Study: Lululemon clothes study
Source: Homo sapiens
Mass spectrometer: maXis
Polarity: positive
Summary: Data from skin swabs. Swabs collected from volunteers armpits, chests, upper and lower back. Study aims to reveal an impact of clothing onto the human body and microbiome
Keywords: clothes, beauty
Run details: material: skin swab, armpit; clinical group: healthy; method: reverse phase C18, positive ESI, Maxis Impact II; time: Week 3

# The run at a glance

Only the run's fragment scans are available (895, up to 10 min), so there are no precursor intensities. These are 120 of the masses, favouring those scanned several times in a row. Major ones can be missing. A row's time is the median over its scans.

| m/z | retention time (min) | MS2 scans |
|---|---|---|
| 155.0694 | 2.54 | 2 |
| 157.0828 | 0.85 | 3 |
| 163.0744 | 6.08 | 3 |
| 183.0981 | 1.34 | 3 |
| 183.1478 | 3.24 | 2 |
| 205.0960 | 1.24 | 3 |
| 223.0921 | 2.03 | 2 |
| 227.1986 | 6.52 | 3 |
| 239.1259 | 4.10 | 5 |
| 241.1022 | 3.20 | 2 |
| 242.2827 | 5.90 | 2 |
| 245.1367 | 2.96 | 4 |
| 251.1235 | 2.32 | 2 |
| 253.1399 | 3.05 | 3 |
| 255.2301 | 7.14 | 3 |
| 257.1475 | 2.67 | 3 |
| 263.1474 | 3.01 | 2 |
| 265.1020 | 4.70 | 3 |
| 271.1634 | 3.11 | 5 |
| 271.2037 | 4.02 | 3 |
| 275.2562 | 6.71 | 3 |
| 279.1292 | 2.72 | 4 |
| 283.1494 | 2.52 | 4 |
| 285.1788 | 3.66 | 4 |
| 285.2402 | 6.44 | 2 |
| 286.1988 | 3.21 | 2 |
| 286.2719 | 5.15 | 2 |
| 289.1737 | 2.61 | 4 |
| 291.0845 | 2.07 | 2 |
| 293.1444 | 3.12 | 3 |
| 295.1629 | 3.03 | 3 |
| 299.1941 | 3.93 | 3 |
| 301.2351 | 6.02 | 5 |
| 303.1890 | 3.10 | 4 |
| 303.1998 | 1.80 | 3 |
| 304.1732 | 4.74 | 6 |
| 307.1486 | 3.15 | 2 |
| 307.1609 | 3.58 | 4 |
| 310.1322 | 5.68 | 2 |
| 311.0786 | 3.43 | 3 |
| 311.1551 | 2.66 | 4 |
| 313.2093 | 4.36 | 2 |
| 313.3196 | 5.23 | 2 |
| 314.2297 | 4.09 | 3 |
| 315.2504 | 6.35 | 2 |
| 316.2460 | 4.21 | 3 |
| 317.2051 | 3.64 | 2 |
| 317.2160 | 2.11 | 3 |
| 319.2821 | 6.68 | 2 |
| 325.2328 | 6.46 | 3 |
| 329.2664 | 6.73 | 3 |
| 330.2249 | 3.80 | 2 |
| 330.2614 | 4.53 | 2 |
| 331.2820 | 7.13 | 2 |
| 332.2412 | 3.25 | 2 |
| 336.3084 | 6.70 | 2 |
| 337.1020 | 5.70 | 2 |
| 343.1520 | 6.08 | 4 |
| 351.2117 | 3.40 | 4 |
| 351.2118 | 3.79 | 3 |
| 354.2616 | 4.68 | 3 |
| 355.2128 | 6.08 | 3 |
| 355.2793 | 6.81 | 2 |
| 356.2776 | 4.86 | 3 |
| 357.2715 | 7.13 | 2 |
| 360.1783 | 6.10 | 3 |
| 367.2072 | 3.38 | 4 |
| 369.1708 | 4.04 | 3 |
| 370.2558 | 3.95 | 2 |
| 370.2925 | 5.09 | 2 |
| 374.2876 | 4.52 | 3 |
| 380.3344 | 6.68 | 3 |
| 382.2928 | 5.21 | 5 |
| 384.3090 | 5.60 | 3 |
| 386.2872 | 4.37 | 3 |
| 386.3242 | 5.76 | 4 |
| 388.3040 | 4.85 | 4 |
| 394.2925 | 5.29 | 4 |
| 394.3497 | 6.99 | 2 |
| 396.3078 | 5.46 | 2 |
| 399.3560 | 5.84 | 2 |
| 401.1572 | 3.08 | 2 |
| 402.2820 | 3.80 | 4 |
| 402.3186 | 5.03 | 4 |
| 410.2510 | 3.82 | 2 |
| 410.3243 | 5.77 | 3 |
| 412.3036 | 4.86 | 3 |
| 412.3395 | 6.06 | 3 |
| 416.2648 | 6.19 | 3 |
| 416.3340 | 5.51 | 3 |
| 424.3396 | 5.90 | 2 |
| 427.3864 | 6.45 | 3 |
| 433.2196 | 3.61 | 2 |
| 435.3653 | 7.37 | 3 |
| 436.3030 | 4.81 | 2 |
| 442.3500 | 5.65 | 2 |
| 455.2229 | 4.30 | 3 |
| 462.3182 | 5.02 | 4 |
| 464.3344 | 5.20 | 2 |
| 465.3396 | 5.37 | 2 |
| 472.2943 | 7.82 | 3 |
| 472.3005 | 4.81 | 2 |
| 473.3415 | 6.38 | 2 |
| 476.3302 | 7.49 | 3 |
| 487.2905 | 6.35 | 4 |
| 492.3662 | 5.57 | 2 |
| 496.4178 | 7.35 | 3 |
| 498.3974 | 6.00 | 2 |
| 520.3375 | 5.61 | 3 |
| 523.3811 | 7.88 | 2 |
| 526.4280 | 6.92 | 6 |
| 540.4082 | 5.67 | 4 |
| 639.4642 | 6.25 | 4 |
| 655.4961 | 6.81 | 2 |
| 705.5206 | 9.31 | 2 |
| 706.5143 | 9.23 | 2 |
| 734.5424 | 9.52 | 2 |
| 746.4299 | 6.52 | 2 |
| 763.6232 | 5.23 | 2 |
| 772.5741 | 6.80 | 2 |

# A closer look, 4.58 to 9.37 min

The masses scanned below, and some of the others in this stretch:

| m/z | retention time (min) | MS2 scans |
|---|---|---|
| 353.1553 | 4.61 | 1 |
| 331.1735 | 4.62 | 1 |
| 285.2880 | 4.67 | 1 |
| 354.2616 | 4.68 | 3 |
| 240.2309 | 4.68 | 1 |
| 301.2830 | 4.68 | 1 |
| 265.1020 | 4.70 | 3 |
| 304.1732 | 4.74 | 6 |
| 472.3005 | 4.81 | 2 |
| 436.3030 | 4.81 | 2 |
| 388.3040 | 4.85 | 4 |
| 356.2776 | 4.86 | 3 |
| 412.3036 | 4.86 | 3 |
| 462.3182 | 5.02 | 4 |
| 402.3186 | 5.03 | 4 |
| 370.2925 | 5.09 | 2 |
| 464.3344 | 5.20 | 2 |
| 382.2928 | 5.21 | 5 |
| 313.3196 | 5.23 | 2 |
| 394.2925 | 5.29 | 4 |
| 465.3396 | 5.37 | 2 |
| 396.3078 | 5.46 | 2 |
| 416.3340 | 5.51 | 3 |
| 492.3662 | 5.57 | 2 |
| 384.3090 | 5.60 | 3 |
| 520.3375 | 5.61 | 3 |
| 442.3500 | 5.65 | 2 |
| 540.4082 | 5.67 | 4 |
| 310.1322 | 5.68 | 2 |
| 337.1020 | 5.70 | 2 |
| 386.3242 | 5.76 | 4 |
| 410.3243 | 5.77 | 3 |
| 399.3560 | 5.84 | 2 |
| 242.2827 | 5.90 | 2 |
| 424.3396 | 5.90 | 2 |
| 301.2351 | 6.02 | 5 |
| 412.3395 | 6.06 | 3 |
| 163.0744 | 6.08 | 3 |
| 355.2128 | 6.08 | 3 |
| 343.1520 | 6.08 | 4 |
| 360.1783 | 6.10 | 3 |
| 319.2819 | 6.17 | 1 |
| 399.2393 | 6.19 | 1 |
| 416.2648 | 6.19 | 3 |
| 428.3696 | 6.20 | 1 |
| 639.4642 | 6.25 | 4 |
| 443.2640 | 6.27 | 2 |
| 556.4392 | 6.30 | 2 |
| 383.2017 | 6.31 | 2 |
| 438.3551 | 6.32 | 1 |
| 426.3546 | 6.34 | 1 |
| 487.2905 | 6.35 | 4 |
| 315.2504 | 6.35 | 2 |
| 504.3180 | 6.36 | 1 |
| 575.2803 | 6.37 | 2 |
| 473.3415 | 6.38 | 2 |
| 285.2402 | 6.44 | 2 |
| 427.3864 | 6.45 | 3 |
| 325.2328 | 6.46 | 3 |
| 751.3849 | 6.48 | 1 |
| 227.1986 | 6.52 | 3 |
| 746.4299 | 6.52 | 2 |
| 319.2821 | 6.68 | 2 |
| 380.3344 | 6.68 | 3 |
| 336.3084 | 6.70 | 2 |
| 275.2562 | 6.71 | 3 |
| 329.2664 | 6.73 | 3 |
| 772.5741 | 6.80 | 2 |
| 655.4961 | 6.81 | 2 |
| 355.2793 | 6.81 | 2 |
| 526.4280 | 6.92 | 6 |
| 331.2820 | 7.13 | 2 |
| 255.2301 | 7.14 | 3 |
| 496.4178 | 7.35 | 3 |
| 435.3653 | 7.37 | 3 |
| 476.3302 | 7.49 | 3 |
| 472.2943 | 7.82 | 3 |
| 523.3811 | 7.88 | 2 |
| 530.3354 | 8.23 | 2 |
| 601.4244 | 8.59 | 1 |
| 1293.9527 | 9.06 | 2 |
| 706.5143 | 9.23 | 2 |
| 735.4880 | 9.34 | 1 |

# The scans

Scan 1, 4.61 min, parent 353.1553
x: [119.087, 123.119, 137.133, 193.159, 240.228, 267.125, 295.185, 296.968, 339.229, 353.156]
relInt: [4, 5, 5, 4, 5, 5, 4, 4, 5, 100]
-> Ion formula probably C16H26NaO7+. This ion alone may not settle the call.

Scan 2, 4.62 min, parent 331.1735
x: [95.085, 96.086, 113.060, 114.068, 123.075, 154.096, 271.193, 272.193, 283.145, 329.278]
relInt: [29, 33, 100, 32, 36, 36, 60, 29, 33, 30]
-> Ion formula probably C16H27O7+. This ion alone may not settle the call.

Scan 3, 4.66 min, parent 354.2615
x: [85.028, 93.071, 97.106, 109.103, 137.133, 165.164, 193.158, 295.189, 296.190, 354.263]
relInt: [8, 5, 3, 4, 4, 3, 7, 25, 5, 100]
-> Ion formula probably C20H36NO4+.
Peaks:
m/z 354.263 C20H36NO4+ precursor
m/z 295.189 C17H27O4+ (loss of C3H9N)
m/z 193.158 C13H21O+ (loss of C7H15NO3)
m/z 165.164 C12H21+ (loss of C8H15NO4)
m/z 137.133 C10H17+
m/z 93.071 C7H9+
m/z 85.028 C4H5O2+

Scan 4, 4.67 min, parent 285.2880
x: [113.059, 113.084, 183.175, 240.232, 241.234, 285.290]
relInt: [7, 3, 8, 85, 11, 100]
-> Ion C17H37N2O+, likely [M+H]+ of C17H36N2O; structure open. This scan alone may not settle the call.
Peaks:
m/z 285.290 C17H37N2O+ precursor
m/z 240.232 C15H30NO+ (loss of C2H7N)
m/z 183.175 C12H23O+ (loss of C5H14N2)
Chance of each structure for C17H36N2O [M+H]+:
N-[2-(dimethylamino)ethyl]tridecanamide, CCCCCCCCCCCCC(=O)NCCN(C)C: 6%
N-[3-(Dimethylamino)propyl]dodecanamide, CCCCCCCCCCCC(=O)NCCCN(C)C: 4%
N-[3-(ethylamino)propyl]dodecanamide, CCCCCCCCCCCC(=O)NCCCNCC: 4%
not listed: 86%

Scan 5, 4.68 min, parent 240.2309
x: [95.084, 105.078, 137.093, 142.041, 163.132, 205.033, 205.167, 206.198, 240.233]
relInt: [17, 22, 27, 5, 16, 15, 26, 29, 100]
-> Ion formula probably C15H30NO+. This scan alone may not settle the call.

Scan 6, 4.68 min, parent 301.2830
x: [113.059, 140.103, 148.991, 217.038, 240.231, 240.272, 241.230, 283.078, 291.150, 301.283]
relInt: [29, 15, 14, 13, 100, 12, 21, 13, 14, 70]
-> Ion C17H37N2O2+, likely [M+H]+ of C17H36N2O2; structure open. This scan alone may not settle the call.
Peaks:
m/z 301.283 C17H37N2O2+ precursor
m/z 241.230 C14H29N2O+ (loss of C3H8O)
m/z 240.231 C15H30NO+ (loss of C2H7NO)
m/z 113.059 C6H9O2+
Chance of each structure for C17H36N2O2 [M+H]+:
lauramidopropyl dimethylamine oxide, CCCCCCCCCCCC(=O)NCCC[N+](C)(C)[O-]: 45%
not listed: 55%

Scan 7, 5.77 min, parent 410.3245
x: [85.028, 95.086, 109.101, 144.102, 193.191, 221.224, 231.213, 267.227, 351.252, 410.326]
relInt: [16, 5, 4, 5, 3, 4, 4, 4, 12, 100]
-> CAR 17:2, C24H43NO4, [M+H]+; acylcarnitine by its class-specific fragments. Double-bond position and branching are not determined.
Peaks:
m/z 410.326 C24H44NO4+ precursor
m/z 351.252 C21H35O4+ (loss of C3H9N)
m/z 231.213 C17H27+ (loss of C7H17NO4)
m/z 221.224 C16H29+ (loss of C8H15NO4)
m/z 144.102 C7H14NO2+
m/z 109.101 C8H13+
m/z 95.086 C7H11+
m/z 85.028 C4H5O2+

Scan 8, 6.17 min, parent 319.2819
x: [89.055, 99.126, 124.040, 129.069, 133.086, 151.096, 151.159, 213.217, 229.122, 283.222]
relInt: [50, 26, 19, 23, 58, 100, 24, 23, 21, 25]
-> Ion formula C18H39O4+; adduct and structure open. This scan alone may not settle the call. Much of the strong signal is not assigned to this ion.

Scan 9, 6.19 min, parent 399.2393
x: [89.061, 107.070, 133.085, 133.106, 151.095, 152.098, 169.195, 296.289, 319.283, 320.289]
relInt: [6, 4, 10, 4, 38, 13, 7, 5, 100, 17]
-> Ion C18H39O7S+, likely [M+H]+ of C18H38O7S; structure open. Class: Organic sulfuric acids and derivatives. This scan alone may not settle the call.
Peaks:
m/z 319.283 C18H39O4+ (loss of SO3)
m/z 169.195 C12H25+
m/z 151.095 C6H15O4+
m/z 133.106 C7H17S+
m/z 133.085 C6H13O3+
m/z 89.061 C4H9O2+
Chance of each structure for C18H38O7S [M+H]+:
2-[2-(2-dodecoxyethoxy)ethoxy]ethyl hydrogen sulfate, CCCCCCCCCCCCOCCOCCOCCOS(=O)(=O)O: 40%
not listed: 60%

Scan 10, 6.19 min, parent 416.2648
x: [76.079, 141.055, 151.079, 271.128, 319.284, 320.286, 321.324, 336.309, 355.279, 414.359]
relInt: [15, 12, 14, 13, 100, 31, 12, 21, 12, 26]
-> Comes out with scan 9, and together they fit one molecule, C18H38O7S, as [M+H]+ there and [M+NH4]+ here. The ion is then C18H42NO7S+.

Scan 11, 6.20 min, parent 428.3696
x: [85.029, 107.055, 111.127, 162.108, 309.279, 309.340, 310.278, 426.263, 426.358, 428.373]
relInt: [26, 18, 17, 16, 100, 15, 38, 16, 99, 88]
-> Ion formula probably C25H50NO4+. This scan alone may not settle the call.

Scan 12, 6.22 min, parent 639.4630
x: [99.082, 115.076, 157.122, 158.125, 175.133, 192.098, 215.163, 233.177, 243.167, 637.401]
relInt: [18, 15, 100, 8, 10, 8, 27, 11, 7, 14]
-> Ion C33H67O11+, likely [M+H]+ of C33H66O11; structure open. This scan alone may not settle the call.
Peaks:
m/z 233.177 C12H25O4+
m/z 215.163 C12H23O3+
m/z 175.133 C9H19O3+
m/z 157.122 C9H17O2+
m/z 115.076 C6H11O2+
m/z 99.082 C6H11O+

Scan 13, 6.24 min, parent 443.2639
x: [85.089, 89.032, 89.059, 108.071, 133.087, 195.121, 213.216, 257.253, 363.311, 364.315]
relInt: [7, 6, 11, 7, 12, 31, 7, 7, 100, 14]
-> Tentatively CCCCCCCCCCCCOCCOCCOCCOCCOS(=O)(=O)O or a related isomer (C20H42O8S, [M+H]+). This scan alone may not settle the call.
Peaks:
m/z 363.311 C20H43O5+ (loss of SO3)
m/z 133.087 C6H13O3+
m/z 89.059 C4H9O2+

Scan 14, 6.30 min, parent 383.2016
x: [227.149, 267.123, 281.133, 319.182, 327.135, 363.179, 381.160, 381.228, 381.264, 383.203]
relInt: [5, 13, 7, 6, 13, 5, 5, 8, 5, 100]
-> Ion formula probably C18H32NaO7+. This scan alone may not settle the call.

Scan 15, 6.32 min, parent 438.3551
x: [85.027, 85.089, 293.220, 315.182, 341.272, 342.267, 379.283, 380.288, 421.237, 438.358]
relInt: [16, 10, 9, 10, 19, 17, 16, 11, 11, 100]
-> Ion formula probably C26H48NO4+. This scan alone may not settle the call.
Peaks:
m/z 438.358 C26H48NO4+ precursor
m/z 379.283 C23H39O4+ (loss of C3H9N)
m/z 342.267 C19H36NO4+ (loss of C7H12)
m/z 85.027 C4H5O2+

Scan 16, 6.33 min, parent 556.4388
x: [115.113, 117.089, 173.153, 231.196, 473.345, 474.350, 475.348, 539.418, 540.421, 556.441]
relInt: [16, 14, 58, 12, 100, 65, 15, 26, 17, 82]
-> Ion C28H62NO9+, likely [M+NH4]+ of C28H58O9; structure open. Class: Organooxygen compounds. This scan alone may not settle the call.
Peaks:
m/z 556.441 C28H62NO9+ precursor
m/z 539.418 C28H59O9+ (loss of NH3)
m/z 231.196 C13H27O3+
m/z 173.153 C10H21O2+
m/z 117.089 C6H13O2+
m/z 115.113 C7H15O+
Chance of each structure for C28H58O9 [M+NH4]+:
CCCCOCC(C)OCC(C)OCC(C)OCC(C)OCC(C)OCC(C)OCC(C)OCC(C)O: 36%
CCCCOC(C)COC(C)COC(C)COC(C)COC(C)COC(C)COC(C)COC(C)CO: 10%
not listed: 54%

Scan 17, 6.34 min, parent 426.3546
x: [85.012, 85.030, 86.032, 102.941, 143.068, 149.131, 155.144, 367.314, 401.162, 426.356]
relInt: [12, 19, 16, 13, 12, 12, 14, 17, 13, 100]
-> Ion formula probably C25H48NO4+. This scan alone may not settle the call. Much of the strong signal is not assigned to this ion.

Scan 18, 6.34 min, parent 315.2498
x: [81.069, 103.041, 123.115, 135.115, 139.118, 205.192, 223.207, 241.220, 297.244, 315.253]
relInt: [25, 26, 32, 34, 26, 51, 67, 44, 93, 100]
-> A weak lead: MG 15:1, C18H34O4, [M+H]+.
Peaks:
m/z 315.253 C18H35O4+ precursor
m/z 297.244 C18H33O3+ (loss of H2O)
m/z 223.207 C15H27O+ (loss of C3H8O3)
m/z 135.115 C10H15+
m/z 123.115 C9H15+ (loss of C9H20O4)
m/z 103.041 C4H7O3+
m/z 81.069 C6H9+

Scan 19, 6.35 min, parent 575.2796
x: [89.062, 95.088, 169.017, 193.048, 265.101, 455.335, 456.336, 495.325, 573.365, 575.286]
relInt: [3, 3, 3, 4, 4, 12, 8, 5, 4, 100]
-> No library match. No confident formula. Losses from the precursor: SO3 to 495.325. By mass alone: 89.062 C4H9O2+. Commonly read as 89.062 (polyethylene glycol unit), though other structures fit.

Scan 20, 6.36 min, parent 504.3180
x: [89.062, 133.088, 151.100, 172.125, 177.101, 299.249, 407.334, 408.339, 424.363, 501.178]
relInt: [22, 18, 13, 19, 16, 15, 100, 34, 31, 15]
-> Tentatively C12-alkyl-5-ethoxy-sulfate, CCCCCCCCCCCCOCCOCCOCCOCCOCCOS(=O)(=O)O or a related isomer (C22H46O9S, [M+NH4]+). This scan alone may not settle the call.
Peaks:
m/z 407.334 C22H47O6+ (loss of H3NO3S)
m/z 89.062 C4H9O2+

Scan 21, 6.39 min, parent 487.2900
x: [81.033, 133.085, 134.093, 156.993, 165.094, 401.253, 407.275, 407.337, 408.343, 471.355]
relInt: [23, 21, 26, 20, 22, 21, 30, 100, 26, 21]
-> Comes out with scan 20, and together they fit one molecule, C22H46O9S, as [M+NH4]+ there and [M+H]+ here. Tentatively C12-alkyl-5-ethoxy-sulfate, CCCCCCCCCCCCOCCOCCOCCOCCOCCOS(=O)(=O)O or a related isomer (C22H46O9S, [M+H]+). This scan alone may not settle the call.
Peaks:
m/z 407.337 C22H47O6+ (loss of SO3)
m/z 401.253 C21H37O7+
m/z 165.094 C7H17O2S+
m/z 133.085 C6H13O3+
m/z 81.033 C5H5O+

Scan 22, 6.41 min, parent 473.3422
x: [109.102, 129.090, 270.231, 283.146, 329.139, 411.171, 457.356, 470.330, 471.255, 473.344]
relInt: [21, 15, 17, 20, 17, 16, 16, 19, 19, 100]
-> Ion formula probably C24H50NaO7+. This ion alone may not settle the call.

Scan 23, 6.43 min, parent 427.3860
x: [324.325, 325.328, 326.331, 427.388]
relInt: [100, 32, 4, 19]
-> Tentatively carboxymethyl-dimethyl-[3-(octadecanoylamino)propyl]azanium, CCCCCCCCCCCCCCCCCC(=O)NCCC[N+](C)(C)CC(=O)[O-] or a related isomer (C25H50N2O3, [M+H]+). This scan alone may not settle the call.
Peaks:
m/z 427.388 C25H51N2O3+ precursor
m/z 324.325 C21H42NO+ (loss of C4H9NO2)

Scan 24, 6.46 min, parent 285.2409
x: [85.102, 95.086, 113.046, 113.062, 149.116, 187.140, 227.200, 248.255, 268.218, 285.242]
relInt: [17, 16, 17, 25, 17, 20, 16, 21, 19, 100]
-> Ion formula C17H33O3+; adduct and structure open. This ion alone may not settle the call.

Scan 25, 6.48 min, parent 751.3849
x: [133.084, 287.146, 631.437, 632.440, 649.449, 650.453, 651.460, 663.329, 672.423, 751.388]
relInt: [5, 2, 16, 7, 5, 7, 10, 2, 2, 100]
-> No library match. No confident formula.

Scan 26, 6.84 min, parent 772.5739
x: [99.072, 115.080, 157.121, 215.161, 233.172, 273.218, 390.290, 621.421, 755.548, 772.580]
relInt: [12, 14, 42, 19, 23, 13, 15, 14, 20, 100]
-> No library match. No confident formula. Losses from the precursor: NH3 to 755.548.

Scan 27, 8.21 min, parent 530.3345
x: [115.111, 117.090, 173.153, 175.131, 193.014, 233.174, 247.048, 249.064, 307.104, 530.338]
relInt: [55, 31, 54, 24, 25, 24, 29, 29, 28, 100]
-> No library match. No confident formula.

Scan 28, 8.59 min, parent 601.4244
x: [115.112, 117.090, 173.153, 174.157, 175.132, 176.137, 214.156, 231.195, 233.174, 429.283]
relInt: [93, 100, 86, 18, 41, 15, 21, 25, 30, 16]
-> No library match. Tentative formulas, best first: C40H57O4+ 0.31.

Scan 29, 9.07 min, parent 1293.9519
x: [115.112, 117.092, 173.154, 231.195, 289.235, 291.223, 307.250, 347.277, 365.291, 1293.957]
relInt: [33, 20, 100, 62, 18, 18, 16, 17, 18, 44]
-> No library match. No confident formula.

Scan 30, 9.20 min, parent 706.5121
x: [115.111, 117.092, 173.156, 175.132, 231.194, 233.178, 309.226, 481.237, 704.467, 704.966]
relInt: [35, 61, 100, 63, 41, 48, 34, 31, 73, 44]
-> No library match. No confident formula. By mass alone: 173.156 C10H21O2+.

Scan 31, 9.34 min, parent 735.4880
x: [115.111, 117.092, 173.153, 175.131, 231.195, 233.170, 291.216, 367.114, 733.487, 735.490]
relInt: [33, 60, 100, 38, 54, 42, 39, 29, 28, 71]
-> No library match. No confident formula.

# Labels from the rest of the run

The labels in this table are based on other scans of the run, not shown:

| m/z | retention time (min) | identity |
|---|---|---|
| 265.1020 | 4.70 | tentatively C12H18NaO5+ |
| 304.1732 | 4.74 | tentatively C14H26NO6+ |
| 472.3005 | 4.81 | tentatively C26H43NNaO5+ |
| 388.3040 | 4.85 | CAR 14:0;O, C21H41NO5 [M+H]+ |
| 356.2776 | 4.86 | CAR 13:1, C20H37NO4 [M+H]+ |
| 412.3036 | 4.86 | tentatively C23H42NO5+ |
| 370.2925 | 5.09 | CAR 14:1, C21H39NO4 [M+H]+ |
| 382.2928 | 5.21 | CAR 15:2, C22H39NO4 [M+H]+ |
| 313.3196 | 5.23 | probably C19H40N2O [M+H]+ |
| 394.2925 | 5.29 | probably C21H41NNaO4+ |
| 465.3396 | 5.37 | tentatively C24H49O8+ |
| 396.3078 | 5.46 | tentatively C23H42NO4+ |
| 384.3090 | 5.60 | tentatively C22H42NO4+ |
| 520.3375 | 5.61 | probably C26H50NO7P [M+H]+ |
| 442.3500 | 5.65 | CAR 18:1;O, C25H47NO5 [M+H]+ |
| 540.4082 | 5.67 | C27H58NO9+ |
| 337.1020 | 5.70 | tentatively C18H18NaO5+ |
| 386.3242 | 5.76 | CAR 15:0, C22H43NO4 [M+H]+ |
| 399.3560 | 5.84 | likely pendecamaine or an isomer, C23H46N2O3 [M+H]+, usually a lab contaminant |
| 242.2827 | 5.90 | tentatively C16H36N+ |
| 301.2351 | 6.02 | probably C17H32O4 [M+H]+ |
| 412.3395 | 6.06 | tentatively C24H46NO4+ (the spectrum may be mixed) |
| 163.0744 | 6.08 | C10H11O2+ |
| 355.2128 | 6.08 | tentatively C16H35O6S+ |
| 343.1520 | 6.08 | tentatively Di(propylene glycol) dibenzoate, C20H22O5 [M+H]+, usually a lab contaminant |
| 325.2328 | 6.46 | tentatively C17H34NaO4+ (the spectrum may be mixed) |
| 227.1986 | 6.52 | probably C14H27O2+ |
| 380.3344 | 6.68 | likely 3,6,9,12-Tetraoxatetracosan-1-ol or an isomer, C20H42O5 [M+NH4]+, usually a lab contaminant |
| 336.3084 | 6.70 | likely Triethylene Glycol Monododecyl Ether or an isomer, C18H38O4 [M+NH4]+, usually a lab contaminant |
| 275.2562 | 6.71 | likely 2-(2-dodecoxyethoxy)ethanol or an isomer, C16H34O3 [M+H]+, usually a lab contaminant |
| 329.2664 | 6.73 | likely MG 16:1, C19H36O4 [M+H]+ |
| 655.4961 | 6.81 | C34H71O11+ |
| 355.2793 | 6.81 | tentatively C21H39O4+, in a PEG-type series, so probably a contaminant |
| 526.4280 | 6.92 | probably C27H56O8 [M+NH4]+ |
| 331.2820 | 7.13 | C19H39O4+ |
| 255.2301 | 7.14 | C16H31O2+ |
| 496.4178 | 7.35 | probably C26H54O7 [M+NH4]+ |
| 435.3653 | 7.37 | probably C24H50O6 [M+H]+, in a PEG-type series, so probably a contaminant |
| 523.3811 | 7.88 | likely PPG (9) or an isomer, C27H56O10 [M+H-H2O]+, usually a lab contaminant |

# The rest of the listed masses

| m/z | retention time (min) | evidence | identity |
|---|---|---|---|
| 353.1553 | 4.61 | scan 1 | tentatively C16H26NaO7+ |
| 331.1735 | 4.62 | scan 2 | tentatively C16H27O7+ |
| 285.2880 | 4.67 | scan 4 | probably C17H36N2O [M+H]+ |
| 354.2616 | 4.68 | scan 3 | tentatively C20H36NO4+ |
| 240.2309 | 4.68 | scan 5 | tentatively C15H30NO+ |
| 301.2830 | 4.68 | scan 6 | probably C17H36N2O2 [M+H]+ |
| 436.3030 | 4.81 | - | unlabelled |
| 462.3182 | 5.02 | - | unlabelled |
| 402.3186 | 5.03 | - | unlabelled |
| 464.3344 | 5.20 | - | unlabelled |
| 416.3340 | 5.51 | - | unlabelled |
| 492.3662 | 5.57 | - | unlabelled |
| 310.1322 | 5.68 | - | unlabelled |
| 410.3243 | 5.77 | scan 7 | CAR 17:2, C24H43NO4 [M+H]+ |
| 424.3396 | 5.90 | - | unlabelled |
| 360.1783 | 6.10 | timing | probably [M+NH4]+ of the molecule that gives 343.1520 (tentatively Di(propylene glycol) dibenzoate), usually a lab contaminant |
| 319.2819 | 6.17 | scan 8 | probably C18H39O4+ (the spectrum may be mixed) |
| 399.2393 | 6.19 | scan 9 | probably C18H38O7S [M+H]+ |
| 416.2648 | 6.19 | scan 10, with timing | probably [M+NH4]+ of the molecule that gives 399.2393 (C18H38O7S) |
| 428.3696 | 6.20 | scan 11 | tentatively C25H50NO4+ |
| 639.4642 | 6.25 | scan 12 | probably C33H66O11 [M+H]+ |
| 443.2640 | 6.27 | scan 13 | tentatively CCCCCCCCCCCCOCCOCCOCCOCCOS(=O)(=O)O or an isomer, C20H42O8S [M+H]+, usually a lab contaminant |
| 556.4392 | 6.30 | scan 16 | probably C28H58O9 [M+NH4]+, in a PEG-type series, so probably a contaminant |
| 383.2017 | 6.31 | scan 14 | tentatively C18H32NaO7+ |
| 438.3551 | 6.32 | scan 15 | tentatively C26H48NO4+ |
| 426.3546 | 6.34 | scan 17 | tentatively C25H48NO4+ (the spectrum may be mixed) |
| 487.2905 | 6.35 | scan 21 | tentatively C12-alkyl-5-ethoxy-sulfate or an isomer, C22H46O9S [M+H]+, usually a lab contaminant |
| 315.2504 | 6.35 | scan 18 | tentatively MG 15:1, C18H34O4 [M+H]+ |
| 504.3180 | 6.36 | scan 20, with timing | probably [M+NH4]+ of the molecule that gives 487.2905 (tentatively C12-alkyl-5-ethoxy-sulfate or an isomer), usually a lab contaminant |
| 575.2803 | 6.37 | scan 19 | unlabelled |
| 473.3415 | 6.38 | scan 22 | tentatively C24H50NaO7+ |
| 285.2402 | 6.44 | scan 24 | probably C17H33O3+ |
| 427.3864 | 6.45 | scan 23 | tentatively carboxymethyl-dimethyl-[3-(octadecanoylamino)propyl]azanium or an isomer, C25H50N2O3 [M+H]+, usually a lab contaminant |
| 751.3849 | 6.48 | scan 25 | unlabelled |
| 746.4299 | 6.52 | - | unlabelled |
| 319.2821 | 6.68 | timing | probably [M+H]+ of the molecule that gives 336.3084 (likely Triethylene Glycol Monododecyl Ether or an isomer), usually a lab contaminant |
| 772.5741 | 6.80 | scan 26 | unlabelled |
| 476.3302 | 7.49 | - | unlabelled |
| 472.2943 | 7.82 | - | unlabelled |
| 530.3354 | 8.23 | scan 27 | unlabelled |
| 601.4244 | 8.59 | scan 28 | unlabelled |
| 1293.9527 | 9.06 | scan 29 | unlabelled |
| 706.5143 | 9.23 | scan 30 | unlabelled |
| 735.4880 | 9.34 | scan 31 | unlabelled |

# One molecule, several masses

- At 6.08 min, 2 masses probably come from one molecule, tentatively Di(propylene glycol) dibenzoate (C20H22O5), usually a lab contaminant: 343.1520 [M+H]+ and 360.1783 [M+NH4]+.
- At 6.19 min, 2 masses probably come from one molecule, C18H38O7S: 399.2393 [M+H]+ and 416.2648 [M+NH4]+.
- At 6.35 min, 2 masses probably come from one molecule, tentatively C12-alkyl-5-ethoxy-sulfate or an isomer (C22H46O9S), usually a lab contaminant: 487.2905 [M+H]+ and 504.3180 [M+NH4]+.
- At 6.70 min, 2 masses probably come from one molecule, likely Triethylene Glycol Monododecyl Ether or an isomer (C18H38O4), usually a lab contaminant: 336.3084 [M+NH4]+ and 319.2821 [M+H]+.